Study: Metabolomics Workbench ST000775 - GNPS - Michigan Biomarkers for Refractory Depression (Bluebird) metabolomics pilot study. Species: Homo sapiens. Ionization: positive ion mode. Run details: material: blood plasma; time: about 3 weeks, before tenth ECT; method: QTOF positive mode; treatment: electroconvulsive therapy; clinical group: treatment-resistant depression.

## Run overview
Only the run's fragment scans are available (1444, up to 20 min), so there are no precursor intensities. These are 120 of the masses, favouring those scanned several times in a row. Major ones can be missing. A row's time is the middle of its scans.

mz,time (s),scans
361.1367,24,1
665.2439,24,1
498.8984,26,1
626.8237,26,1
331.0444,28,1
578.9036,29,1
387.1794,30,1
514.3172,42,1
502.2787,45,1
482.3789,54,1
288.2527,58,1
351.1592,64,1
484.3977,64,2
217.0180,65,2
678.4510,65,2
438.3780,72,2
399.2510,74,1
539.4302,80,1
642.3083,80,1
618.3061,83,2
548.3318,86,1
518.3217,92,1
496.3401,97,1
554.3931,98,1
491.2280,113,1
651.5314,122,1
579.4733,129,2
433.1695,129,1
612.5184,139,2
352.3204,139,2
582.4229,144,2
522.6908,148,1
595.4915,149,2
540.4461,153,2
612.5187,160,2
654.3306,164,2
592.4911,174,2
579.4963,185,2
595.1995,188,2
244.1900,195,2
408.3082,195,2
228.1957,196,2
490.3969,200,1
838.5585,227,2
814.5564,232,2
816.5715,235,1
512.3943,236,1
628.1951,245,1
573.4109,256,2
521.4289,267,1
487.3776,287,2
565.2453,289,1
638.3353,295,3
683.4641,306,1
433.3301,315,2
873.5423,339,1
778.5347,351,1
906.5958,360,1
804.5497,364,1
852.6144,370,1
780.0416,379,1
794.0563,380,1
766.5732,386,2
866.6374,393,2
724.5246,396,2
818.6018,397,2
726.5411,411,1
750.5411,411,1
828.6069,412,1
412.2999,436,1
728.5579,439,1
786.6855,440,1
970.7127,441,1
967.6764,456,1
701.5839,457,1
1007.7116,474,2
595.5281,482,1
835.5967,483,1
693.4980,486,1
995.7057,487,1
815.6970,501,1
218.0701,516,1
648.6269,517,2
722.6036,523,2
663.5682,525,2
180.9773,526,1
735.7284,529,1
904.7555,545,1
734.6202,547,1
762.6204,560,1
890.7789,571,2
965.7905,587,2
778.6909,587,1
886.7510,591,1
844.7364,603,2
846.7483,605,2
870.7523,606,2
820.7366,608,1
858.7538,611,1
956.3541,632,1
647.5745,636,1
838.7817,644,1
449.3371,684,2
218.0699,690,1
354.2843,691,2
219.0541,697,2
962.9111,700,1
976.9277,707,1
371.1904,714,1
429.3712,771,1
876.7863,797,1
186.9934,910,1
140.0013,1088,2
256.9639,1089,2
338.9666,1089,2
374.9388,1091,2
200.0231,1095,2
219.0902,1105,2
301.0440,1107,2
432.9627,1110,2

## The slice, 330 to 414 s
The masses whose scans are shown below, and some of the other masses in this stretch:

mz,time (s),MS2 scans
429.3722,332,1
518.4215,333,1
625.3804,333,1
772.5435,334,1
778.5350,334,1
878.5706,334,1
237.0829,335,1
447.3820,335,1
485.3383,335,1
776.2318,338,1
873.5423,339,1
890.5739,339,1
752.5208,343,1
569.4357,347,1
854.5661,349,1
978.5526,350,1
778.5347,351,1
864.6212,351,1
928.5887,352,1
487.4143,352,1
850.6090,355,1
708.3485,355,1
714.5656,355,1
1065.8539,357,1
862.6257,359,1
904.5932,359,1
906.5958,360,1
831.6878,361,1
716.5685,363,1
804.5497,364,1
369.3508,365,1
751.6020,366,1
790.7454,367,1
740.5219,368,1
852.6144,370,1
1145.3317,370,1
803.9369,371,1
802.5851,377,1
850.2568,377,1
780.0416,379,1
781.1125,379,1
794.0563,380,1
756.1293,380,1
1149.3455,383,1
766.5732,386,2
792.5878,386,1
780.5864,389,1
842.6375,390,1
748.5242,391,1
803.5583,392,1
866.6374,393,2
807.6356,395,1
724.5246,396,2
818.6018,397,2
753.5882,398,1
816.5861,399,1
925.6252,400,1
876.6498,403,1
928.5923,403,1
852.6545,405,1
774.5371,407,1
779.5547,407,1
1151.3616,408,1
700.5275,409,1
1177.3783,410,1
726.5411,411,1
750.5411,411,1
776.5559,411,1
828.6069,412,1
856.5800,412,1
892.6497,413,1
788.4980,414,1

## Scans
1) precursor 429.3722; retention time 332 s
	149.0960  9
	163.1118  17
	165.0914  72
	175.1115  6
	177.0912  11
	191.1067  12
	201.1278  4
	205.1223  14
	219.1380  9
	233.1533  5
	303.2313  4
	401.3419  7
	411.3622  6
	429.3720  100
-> Composition C29H49O2+; not identified further. Confidence 0.99. Class: Prenol lipids.
Fragment ions: 149.0960: C10H13O+; 163.1118: C11H15O+; 165.0914: C10H13O2+; 175.1115: C12H15O+; 177.0912: C11H13O2+; 191.1067: C12H15O2+; 201.1278: C14H17O+; 205.1223: C13H17O2+; 219.1380: C14H19O2+; 233.1533: C15H21O2+ (loss of C14H28); 303.2313: C20H31O2+ (loss of C9H18); 401.3419: C27H45O2+ (loss of C2H4); 411.3622: C29H47O+ (loss of H2O); 429.3720: precursor

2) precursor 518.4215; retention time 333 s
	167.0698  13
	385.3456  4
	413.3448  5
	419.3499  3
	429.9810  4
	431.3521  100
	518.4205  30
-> Tentative formulas, best first: C32H56NO4+, score 0.42.

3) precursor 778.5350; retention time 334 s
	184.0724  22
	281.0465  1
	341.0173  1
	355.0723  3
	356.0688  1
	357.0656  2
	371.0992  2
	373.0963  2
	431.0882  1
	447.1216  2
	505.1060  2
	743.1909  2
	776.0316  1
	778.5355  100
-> Lipid: PC 36:6 (C44H76NO8P, [M+H]+).
Fragment ions: 281.0465: C16H9O5+; 355.0723: C19H16O5P+; 778.5355: precursor

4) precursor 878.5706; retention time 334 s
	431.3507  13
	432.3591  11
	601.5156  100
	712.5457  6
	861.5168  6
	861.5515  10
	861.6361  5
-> Lipid: PI 36:3 (C45H81O13P, [M+NH4]+).
Fragment ions: 431.3507: C28H47O3+; 432.3591: C24H51NO3P+; 861.5515: C45H82O13P+ (loss of NH3)

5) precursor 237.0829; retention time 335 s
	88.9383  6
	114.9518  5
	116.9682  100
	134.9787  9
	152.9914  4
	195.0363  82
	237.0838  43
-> Likely inorganic or metal-containing ion. Confidence 0.93.

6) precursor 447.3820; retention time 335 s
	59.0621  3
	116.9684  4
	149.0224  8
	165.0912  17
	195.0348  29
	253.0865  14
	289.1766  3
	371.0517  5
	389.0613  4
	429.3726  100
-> [M+H]+ of C29H50O3; a weak lead is Tocopherylquinone, CC1=C(C)C(=O)C(CCC(C)(O)CCCC(C)CCCC(C)CCCC(C)C)=C(C)C1=O or something close to it. Confidence 0.51. Class: Prenol lipids.
Chance of each structure for C29H50O3 [M+H]+: Tocopherylquinone, CC1=C(C)C(=O)C(CCC(C)(O)CCCC(C)CCCC(C)CCCC(C)C)=C(C)C1=O: 34%; Cc1c(C)c2c(c(C)c1O)CCC(C)(CCCC(C)CCCC(C)CCCC(C)(C)O)O2: 21%; Cc1c(O)c(C)c2c(c1CO)OC(C)(CCCC(C)CCCC(C)CCCC(C)C)CC2: 9%; Cc1c(C)c2c(c(C)c1O)CCC(C)(CCCC(C)CC(O)CC(C)CCCC(C)C)O2: 8%; 13-hydroxy-alpha-tocopherol, Cc1c(C)c2c(c(C)c1O)CCC(C)(CCCC(C)CCCC(C)CCCC(C)CO)O2: 4%; none of these: 24%
Fragment ions: 165.0912: C10H13O2+; 429.3726: C29H49O2+ (loss of H2O)

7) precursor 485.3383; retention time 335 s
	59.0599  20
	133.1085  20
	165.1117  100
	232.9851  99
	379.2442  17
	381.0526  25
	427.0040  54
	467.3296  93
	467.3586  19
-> Comes out with scan 6, and the two masses fit one molecule, C29H50O3, as [M+H]+ there and [M+K]+ here. So this ion is probably C29H50KO3+.

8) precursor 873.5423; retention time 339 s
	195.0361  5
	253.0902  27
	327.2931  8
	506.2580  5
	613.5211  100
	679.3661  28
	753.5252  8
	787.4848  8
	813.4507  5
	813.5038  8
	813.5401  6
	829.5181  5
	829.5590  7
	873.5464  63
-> Tentative composition C46H82O13P+. This ion alone may not settle the call. Confidence 0.82.
Fragment ions: 613.5211: C40H69O4+; 753.5252: C39H78O11P+ (loss of C7H4O2); 829.5590: C45H82O11P+ (loss of CO2); 873.5464: precursor

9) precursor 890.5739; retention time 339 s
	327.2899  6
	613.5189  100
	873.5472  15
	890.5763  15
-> C46H85NO13P+; most likely C46H81O13P as [M+NH4]+. No structure assigned. Confidence 0.99. Class: Glycerophospholipids.
Fragment ions: 327.2899: C20H39O3+; 613.5189: C40H69O4+; 873.5472: C46H82O13P+ (loss of NH3); 890.5763: precursor

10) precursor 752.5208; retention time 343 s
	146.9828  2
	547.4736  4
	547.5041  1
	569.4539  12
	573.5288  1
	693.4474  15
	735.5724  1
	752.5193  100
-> C40H76NNaO8P+; most likely C40H76NO8P as [M+Na]+. No structure assigned. Confidence 0.98. Class: Glycerophospholipids.
Fragment ions: 146.9828: C2H5NaO4P+; 573.5288: C38H69O3+ (loss of C2H7NNaO5P); 693.4474: C37H67NaO8P+ (loss of C3H9N); 752.5193: precursor

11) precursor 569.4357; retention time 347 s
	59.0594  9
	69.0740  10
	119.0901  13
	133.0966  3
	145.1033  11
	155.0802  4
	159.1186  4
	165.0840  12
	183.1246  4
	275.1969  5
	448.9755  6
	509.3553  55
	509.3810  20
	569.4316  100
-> By mass alone: 133.0966 C5H13N2O2+, 59.0594 C2H7N2+.

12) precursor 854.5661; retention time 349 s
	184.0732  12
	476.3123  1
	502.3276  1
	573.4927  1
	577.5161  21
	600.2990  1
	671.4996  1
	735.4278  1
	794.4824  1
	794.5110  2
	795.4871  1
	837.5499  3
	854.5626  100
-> Level 3: PC 42:10 | C50H80NO8P | [M+H]+.
Fragment ions: 184.0732: C5H15NO4P+; 794.5110: C47H73NO7P+ (loss of C3H8O); 837.5499: C50H78O8P+ (loss of NH3); 854.5626: precursor

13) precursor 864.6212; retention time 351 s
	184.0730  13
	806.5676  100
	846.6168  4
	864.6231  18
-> Tentatively the lipid Hex2Cer 34:1;O2 (C46H87NO13, [M+H]+). What was isolated is the M+2 isotope of that ion. Confidence 0.54.

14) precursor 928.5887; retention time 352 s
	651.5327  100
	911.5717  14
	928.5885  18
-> [M+NH4]+ of PI 40:6, C49H83O13P (rule-based lipid annotation). Only the total of carbons and double bonds is known.
Fragment ions: 911.5717: C49H84O13P+ (loss of NH3); 928.5885: precursor

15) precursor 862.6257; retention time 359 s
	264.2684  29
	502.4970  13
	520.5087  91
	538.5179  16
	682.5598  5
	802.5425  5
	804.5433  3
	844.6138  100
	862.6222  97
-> Tentatively the lipid Hex2Cer 34:1;O2 (C46H87NO13, [M+H]+). Confidence 0.67.
Fragment ions: 264.2684: C18H34N+; 502.4970: C34H64NO+; 520.5087: C34H66NO2+; 538.5179: C34H68NO3+; 682.5598: C40H76NO7+ (loss of C6H12O6); 844.6138: C46H86NO12+ (loss of H2O); 862.6222: precursor

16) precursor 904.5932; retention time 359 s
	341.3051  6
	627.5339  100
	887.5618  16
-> C47H87NO13P+; most likely C47H83O13P as [M+NH4]+. No structure assigned. Confidence 0.99.
Fragment ions: 341.3051: C21H41O3+; 627.5339: C41H71O4+; 887.5618: C47H84O13P+ (loss of NH3)

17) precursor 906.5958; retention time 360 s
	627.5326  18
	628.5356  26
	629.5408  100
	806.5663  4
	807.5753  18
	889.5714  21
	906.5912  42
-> Appears at about the same time as scan 15, and together they fit one molecule, C46H87NO13, as [M+H]+ there and [M+2Na-H]+ here. Without that clue: Composition C47H87NO13P+; not identified further. What was isolated is the M+2 isotope of that ion. Confidence 0.91.

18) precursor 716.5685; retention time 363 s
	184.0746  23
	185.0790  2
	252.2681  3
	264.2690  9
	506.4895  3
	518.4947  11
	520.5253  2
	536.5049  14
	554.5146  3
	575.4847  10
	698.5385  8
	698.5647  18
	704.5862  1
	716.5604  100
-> Neutral losses: H2O to 698.5647, C6H12O6 to 536.5049.

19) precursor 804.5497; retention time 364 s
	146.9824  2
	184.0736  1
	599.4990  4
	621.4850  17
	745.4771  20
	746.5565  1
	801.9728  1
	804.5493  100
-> C44H80NNaO8P+; most likely C44H80NO8P as [M+Na]+. No structure assigned. Confidence 0.92. Class: Glycerophospholipids.
Fragment ions: 146.9824: C2H5NaO4P+; 745.4771: C41H71NaO8P+ (loss of C3H9N); 804.5493: precursor

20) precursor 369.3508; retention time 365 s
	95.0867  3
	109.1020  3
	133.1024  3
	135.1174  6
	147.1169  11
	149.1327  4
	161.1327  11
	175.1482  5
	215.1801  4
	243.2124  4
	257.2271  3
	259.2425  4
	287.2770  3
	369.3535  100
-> Composition C27H45+; not identified further. Confidence 1.00. Class: Steroids and steroid derivatives.
Fragment ions: 95.0867: C7H11+; 109.1020: C8H13+; 133.1024: C10H13+; 135.1174: C10H15+; 147.1169: C11H15+; 149.1327: C11H17+; 161.1327: C12H17+; 175.1482: C13H19+ (loss of C14H26); 215.1801: C16H23+ (loss of C11H22); 243.2124: C18H27+ (loss of C9H18); 257.2271: C19H29+ (loss of C8H16); 259.2425: C19H31+ (loss of C8H14); 369.3535: precursor

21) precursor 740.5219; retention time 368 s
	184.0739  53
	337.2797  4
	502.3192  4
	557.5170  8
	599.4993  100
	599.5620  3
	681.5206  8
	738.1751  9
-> Composition C41H75NO8P+; not identified further. Confidence 0.99. Class: Glycerophospholipids.
Fragment ions: 184.0739: C5H15NO4P+; 557.5170: C34H69O5+ (loss of C7H6NO3P); 681.5206: C40H74O6P+ (loss of CHNO2)

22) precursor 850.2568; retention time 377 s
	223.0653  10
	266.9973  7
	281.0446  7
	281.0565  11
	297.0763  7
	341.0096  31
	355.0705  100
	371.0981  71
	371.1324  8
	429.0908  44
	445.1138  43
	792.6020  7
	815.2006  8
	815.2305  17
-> Likely siloxane background ion. Confidence 0.95.

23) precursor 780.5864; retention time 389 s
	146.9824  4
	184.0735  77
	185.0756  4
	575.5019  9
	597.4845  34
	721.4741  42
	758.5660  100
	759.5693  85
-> Tentative composition C43H84NNaO7P+. This spectrum alone may not be enough to confirm it.

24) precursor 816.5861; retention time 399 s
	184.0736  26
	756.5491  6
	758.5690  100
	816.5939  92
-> Tentative composition C46H84NNaO7P+. This scan alone may not settle the call.

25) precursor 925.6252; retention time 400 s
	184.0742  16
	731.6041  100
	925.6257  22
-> Tentative composition C50H90N2O11P+.

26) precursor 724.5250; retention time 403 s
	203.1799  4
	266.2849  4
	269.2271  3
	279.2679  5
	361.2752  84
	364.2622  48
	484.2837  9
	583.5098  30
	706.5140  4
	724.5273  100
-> Tentatively the lipid PE O-36:5 (C41H74NO7P, [M+H]+). Confidence 0.59.
Fragment ions: 203.1799: C15H23+; 266.2849: C18H36N+; 279.2679: C19H35O+; 361.2752: C23H37O3+; 484.2837: C25H43NO6P+; 583.5098: C39H67O3+ (loss of C2H8NO4P); 706.5140: C41H73NO6P+ (loss of H2O); 724.5273: precursor

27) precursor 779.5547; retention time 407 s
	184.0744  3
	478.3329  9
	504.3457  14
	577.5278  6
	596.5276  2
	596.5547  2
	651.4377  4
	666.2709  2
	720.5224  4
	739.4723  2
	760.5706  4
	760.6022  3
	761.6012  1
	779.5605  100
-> Tentative composition C40H80N2O10P+. Confidence 0.61.
Fragment ions: 184.0744: C5H15NO4P+; 478.3329: C24H49NO6P+; 504.3457: C26H51NO6P+; 577.5278: C36H69N2O3+; 596.5276: C36H70NO5+ (loss of C4H10NO5P); 720.5224: C38H75NO9P+ (loss of C2H5NO); 779.5605: precursor

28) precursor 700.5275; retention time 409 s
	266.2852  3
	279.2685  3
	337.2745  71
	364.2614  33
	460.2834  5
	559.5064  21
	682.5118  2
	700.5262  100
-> Tentatively the lipid PE O-34:3 (C39H74NO7P, [M+H]+). Confidence 0.58.
Fragment ions: 279.2685: C19H35O+; 337.2745: C21H37O3+; 364.2614: C18H39NO4P+; 460.2834: C23H43NO6P+; 559.5064: C37H67O3+ (loss of C2H8NO4P); 700.5262: precursor

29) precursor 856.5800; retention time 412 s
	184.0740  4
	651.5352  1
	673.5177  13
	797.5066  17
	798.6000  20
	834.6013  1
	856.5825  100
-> Composition C48H84NNaO8P+; not identified further. Confidence 0.91. Class: Glycerophospholipids.
Fragment ions: 797.5066: C45H75NaO8P+ (loss of C3H9N); 856.5825: precursor

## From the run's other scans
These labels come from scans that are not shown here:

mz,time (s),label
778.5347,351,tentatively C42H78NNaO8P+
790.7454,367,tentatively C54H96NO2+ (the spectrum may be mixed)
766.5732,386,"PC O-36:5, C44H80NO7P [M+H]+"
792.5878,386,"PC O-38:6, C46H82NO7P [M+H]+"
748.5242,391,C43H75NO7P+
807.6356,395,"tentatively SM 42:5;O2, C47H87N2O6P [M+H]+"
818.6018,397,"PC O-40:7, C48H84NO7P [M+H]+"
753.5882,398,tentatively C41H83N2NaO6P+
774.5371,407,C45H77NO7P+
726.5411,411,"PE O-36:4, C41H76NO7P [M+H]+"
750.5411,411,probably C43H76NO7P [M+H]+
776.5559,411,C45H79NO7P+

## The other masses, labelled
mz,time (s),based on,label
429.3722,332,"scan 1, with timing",probably [M+H-H2O]+ of the molecule that gives 447.3820 (tentatively Tocopherylquinone or an isomer)
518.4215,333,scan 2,unknown
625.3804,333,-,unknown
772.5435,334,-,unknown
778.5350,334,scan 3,"PC 36:6, C44H76NO8P [M+H]+"
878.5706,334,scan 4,"PI 36:3, C45H81O13P [M+NH4]+"
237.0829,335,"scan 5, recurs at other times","probably an inorganic or metal-containing ion (perhaps background, or a peak's tail)"
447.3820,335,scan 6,"tentatively Tocopherylquinone or an isomer, C29H50O3 [M+H]+"
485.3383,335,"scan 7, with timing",probably [M+K]+ of the molecule that gives 447.3820 (tentatively Tocopherylquinone or an isomer)
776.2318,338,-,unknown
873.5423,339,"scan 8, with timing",probably [M+H]+ of the molecule that gives 890.5739 (C46H81O13P)
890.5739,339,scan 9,probably C46H81O13P [M+NH4]+
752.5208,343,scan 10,probably C40H76NO8P [M+Na]+
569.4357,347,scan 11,unknown
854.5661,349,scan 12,"PC 42:10, C50H80NO8P [M+H]+"
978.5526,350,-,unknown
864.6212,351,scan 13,perhaps an isotope peak of C46H88NO13+
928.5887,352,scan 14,"PI 40:6, C49H83O13P [M+NH4]+"
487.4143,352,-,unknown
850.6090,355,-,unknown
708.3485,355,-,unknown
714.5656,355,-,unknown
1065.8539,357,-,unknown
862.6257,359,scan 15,"tentatively Hex2Cer 34:1;O2, C46H87NO13 [M+H]+"
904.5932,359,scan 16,probably C47H83O13P [M+NH4]+
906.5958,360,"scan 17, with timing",probably [M+2Na-H]+ of the molecule that gives 862.6257 (tentatively Hex2Cer 34:1;O2)
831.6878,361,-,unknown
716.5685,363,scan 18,unknown
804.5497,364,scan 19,probably C44H80NO8P [M+Na]+
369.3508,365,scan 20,C27H45+
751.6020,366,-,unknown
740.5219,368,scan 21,C41H75NO8P+
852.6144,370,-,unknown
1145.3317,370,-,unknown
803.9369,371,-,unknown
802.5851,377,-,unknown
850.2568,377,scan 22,probably a siloxane background ion
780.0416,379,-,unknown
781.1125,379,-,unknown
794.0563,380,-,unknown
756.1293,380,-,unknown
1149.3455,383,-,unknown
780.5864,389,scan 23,tentatively C43H84NNaO7P+
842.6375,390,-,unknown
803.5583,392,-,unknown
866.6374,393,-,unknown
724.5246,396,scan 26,"tentatively PE O-36:5, C41H74NO7P [M+H]+"
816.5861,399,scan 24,tentatively C46H84NNaO7P+
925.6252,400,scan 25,tentatively C50H90N2O11P+
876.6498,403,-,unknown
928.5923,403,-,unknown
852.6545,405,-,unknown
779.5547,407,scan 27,tentatively C40H80N2O10P+
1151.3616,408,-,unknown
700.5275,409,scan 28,"tentatively PE O-34:3, C39H74NO7P [M+H]+"
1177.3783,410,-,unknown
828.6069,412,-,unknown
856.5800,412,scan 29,C48H84NNaO8P+
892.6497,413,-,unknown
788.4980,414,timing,probably [M+K]+ of the molecule that gives 750.5411 (C43H76NO7P)

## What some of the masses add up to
- At 335 s, 3 masses probably come from one molecule, tentatively Tocopherylquinone or an isomer (C29H50O3): 447.3820 [M+H]+, 485.3383 [M+K]+ and 429.3722 [M+H-H2O]+.
- At 339 s, 2 masses probably come from one molecule, C46H81O13P: 890.5739 [M+NH4]+ and 873.5423 [M+H]+.
- At 359 s, 2 masses probably come from one molecule, tentatively Hex2Cer 34:1;O2 (C46H87NO13): 862.6257 [M+H]+ and 906.5958 [M+2Na-H]+.
- At 411 s, 2 masses probably come from one molecule, C43H76NO7P: 750.5411 [M+H]+ and 788.4980 [M+K]+.